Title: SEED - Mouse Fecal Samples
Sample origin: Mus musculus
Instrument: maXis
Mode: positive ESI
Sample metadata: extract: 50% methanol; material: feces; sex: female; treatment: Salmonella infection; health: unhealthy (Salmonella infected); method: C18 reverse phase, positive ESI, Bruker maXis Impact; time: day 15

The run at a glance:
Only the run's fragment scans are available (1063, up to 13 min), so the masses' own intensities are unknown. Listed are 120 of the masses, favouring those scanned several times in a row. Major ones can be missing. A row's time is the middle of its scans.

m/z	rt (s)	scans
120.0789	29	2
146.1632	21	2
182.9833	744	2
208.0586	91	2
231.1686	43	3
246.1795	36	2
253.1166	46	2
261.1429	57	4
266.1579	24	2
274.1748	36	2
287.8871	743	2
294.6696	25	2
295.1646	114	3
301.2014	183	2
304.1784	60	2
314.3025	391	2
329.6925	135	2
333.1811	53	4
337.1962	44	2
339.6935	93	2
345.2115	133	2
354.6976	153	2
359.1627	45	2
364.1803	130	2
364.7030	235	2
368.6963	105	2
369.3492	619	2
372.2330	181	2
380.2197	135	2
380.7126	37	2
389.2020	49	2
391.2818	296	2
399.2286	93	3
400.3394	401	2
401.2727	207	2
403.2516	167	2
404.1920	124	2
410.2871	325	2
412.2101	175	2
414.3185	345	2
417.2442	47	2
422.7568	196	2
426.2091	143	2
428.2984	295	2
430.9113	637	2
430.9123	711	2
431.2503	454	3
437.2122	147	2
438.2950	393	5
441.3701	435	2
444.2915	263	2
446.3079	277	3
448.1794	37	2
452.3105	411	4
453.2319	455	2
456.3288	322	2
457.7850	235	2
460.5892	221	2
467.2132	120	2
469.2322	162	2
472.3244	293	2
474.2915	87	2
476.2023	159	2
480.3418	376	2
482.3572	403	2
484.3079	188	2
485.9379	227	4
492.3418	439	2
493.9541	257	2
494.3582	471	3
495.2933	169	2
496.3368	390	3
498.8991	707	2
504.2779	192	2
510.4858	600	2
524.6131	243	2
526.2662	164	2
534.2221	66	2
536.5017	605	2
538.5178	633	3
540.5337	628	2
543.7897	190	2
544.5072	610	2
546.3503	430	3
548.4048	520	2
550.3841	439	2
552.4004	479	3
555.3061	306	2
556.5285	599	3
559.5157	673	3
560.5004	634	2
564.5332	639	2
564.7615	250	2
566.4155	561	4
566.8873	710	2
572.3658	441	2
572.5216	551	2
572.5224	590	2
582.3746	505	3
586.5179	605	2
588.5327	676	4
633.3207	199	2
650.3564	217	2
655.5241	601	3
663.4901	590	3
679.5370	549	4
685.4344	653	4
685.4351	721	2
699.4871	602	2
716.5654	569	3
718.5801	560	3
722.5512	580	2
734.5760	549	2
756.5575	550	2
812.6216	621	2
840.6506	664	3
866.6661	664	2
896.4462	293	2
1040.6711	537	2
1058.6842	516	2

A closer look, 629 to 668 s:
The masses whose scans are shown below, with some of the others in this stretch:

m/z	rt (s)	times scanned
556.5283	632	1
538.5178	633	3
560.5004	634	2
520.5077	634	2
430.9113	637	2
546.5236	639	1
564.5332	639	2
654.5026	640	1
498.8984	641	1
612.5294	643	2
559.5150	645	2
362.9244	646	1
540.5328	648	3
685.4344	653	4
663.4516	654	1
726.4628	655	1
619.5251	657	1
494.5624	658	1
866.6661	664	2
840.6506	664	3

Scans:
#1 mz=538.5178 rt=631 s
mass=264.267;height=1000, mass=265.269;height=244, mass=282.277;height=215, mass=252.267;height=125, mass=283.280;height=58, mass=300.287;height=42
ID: Level 3: Cer 18:1;O2/16:0 | C34H67NO3 | [M+H]+.
Peaks:
  300.287: C18H38NO2+
  282.277: C18H36NO+
  264.267: C18H34N+
  252.267: C17H34N+

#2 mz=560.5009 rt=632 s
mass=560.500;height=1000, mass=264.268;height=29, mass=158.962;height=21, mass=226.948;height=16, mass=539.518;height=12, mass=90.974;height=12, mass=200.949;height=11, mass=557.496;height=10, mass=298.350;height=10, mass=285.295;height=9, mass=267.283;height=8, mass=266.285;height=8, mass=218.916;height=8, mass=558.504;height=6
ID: Elutes with scan 1, and together they fit one molecule, C34H67NO3, as [M+H]+ there and [M+Na]+ here. Without that clue: Best ion formula, uncertain: C36H66NO3+. A better scan would help confirm this.

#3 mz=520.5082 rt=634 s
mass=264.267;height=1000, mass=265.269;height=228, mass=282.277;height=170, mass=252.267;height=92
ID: Appears at about the same time as scan 1, and the two masses fit one molecule, C34H67NO3, as [M+H]+ there and [M+H-H2O]+ here. ceramide; Cer 18:1;O2/16:0; C34H67NO3; [M+H-H2O]+.
Peaks:
  282.277: C18H36NO+
  264.267: C18H34N+
  252.267: C17H34N+

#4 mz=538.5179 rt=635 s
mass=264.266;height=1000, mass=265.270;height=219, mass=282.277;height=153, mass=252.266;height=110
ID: Cer 18:1;O2/16:0, C34H67NO3, [M+H]+; ceramide by its class-specific fragments. Double-bond positions are not determined.
Peaks:
  282.277: C18H36NO+
  264.266: C18H34N+
  252.266: C17H34N+

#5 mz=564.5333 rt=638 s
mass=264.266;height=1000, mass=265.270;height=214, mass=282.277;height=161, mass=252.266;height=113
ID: Level 3: Cer 18:1;O2/18:1 | C36H69NO3 | [M+H]+.
Peaks:
  282.277: C18H36NO+
  264.266: C18H34N+
  252.266: C17H34N+

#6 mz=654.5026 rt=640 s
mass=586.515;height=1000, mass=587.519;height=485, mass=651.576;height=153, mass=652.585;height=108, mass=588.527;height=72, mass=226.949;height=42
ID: Likely inorganic or metal-containing ion. (p = 0.80)

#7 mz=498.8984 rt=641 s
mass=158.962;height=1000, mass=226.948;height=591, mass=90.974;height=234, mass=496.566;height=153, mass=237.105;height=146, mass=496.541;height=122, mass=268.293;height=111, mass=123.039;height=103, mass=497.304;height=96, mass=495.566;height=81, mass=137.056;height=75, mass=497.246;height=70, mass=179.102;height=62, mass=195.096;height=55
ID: Likely salt cluster ion. (p = 0.80)

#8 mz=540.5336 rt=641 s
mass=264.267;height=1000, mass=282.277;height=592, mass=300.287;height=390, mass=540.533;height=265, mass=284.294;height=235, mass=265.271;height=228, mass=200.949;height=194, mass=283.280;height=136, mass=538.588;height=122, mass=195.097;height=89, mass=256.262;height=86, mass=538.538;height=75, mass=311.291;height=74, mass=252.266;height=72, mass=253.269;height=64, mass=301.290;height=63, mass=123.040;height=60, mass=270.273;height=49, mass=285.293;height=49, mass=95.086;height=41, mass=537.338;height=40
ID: Ion formula C34H70NO3+; adduct and structure open. (p = 0.98).
Peaks:
  540.533: precursor
  311.291: C20H39O2+
  300.287: C18H38NO2+
  284.294: C18H38NO+
  282.277: C18H36NO+
  264.267: C18H34N+
  256.262: C16H34NO+
  252.266: C17H34N+
  95.086: C7H11+

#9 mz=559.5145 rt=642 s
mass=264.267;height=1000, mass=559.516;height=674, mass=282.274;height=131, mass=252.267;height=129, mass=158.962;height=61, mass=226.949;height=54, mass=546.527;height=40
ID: Likely inorganic or metal-containing ion. A better scan would help confirm this. (p = 0.74)

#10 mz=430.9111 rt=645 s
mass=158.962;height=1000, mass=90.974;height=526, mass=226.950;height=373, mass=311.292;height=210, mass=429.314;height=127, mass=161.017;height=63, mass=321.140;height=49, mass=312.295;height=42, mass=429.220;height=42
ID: Likely salt cluster ion. (p = 0.84)

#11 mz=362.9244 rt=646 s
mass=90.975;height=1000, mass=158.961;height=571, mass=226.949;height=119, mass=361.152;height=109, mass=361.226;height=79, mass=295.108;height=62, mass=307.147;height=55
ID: Likely salt cluster ion. (p = 0.80)

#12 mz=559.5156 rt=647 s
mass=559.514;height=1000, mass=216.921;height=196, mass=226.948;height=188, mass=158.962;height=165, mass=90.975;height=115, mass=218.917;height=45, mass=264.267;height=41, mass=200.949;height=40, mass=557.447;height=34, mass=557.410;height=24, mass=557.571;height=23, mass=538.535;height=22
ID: Likely inorganic or metal-containing ion. (p = 0.80)

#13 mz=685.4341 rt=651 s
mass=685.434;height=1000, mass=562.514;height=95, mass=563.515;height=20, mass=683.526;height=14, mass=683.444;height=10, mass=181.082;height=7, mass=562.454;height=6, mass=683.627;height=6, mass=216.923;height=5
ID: Ion formula C42H63NaO4P+; adduct and structure open. This ion alone may not settle the call.

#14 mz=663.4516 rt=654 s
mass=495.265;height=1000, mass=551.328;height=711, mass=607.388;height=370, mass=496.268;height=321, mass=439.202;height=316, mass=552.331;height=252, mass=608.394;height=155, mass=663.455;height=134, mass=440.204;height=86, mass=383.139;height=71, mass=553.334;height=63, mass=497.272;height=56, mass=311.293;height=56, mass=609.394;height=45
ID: [M+H]+ of Tris(2,4-di-tert-butylphenyl)phosphate (C42H63O4P); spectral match. CC(C)(C)c1cc(C(C)(C)C)ccc1OP(=O)(Oc1ccc(C(C)(C)C)cc1C(C)(C)C)Oc1ccc(C(C)(C)C)cc1C(C)(C)C. Compound class: Organic acids and derivatives / Organic phosphoric acids and derivatives.
Peaks:
  663.455: precursor
  607.388: C38H56O4P+ (loss of C4H8)
  551.328: C34H48O4P+ (loss of C8H16)
  495.265: C30H40O4P+ (loss of C12H24)
  439.202: C26H32O4P+
  383.139: C22H24O4P+

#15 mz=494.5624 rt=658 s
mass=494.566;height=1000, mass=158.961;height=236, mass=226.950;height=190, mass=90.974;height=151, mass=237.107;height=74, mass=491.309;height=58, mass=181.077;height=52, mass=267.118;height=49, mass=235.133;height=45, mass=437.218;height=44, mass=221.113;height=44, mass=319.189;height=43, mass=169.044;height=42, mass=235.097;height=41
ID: Likely inorganic or metal-containing ion. A better scan would help confirm this. (p = 0.77)

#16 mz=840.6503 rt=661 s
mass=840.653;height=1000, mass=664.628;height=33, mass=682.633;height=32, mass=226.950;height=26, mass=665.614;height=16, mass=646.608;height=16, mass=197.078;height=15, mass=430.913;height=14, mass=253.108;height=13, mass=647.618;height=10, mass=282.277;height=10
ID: Probably HexCer 42:3;O4, C48H89NO10, as [M+H]+. (p = 0.72).
Peaks:
  840.653: precursor
  682.633: C42H84NO5+ (loss of C6H6O5)
  665.614: C46H81O2+
  664.628: C46H82NO+
  646.608: C42H80NO3+ (loss of C6H10O7)
  282.277: C18H36NO+
  197.078: C10H13O4+

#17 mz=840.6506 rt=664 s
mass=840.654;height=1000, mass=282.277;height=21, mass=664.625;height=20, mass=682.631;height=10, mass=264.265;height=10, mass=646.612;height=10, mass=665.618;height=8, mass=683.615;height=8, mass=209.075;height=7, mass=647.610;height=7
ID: A weak lead: HexCer 42:3;O4, C48H89NO10, [M+H]+. A better scan would help confirm this. (p = 0.67).
Peaks:
  840.654: precursor
  683.615: C42H83O6+ (loss of C6H7NO4)
  682.631: C42H84NO5+ (loss of C6H6O5)
  665.618: C46H81O2+
  664.625: C42H82NO4+ (loss of C6H8O6)
  647.610: C46H79O+
  646.612: C42H80NO3+ (loss of C6H10O7)
  282.277: C18H36NO+
  264.265: C18H34N+

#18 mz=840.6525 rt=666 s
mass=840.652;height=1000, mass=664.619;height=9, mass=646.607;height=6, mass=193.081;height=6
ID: A weak lead: HexCer 42:3;O4, C48H89NO10, [M+H]+. A better scan would help confirm this. (p = 0.67).
Peaks:
  840.652: precursor
  664.619: C42H82NO4+ (loss of C6H8O6)
  646.607: C42H80NO3+ (loss of C6H10O7)

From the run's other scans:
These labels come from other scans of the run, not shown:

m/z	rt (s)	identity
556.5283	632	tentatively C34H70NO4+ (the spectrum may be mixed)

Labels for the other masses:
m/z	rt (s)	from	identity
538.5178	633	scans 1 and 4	Cer 18:1;O2/16:0, C34H67NO3 [M+H]+
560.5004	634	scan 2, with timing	tentatively C36H66NO3+, though it may just be [M+Na]+ of the molecule that gives 538.5178 (Cer 18:1;O2/16:0)
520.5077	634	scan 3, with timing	probably [M+H-H2O]+ of the molecule that gives 538.5178 (Cer 18:1;O2/16:0)
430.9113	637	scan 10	probably a salt cluster ion
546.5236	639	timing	probably [M+H-H2O]+ of the molecule that gives 564.5332 (Cer 18:1;O2/18:1)
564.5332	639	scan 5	Cer 18:1;O2/18:1, C36H69NO3 [M+H]+
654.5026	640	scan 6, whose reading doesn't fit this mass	unlabelled
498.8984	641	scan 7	probably a salt cluster ion
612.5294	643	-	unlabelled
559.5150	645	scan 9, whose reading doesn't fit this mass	unlabelled
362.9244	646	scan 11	probably a salt cluster ion
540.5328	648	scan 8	C34H70NO3+
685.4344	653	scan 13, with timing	probably [M+Na]+ of the molecule that gives 663.4516 (putatively Tris(2,4-di-tert-butylphenyl)phosphate), usually a lab contaminant
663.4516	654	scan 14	putatively Tris(2,4-di-tert-butylphenyl)phosphate, C42H63O4P [M+H]+, usually a lab contaminant
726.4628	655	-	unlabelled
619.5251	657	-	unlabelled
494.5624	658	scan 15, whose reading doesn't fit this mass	unlabelled
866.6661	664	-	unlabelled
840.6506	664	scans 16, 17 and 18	likely HexCer 42:3;O4, C48H89NO10 [M+H]+

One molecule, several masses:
- At 633 s, 2 masses probably come from one molecule, Cer 18:1;O2/16:0 (C34H67NO3): 538.5178 [M+H]+ and 520.5077 [M+H-H2O]+.
- At 639 s, 2 masses probably come from one molecule, Cer 18:1;O2/18:1 (C36H69NO3): 564.5332 [M+H]+ and 546.5236 [M+H-H2O]+.
- At 654 s, 2 masses probably come from one molecule, putatively Tris(2,4-di-tert-butylphenyl)phosphate (C42H63O4P), usually a lab contaminant: 663.4516 [M+H]+ and 685.4344 [M+Na]+.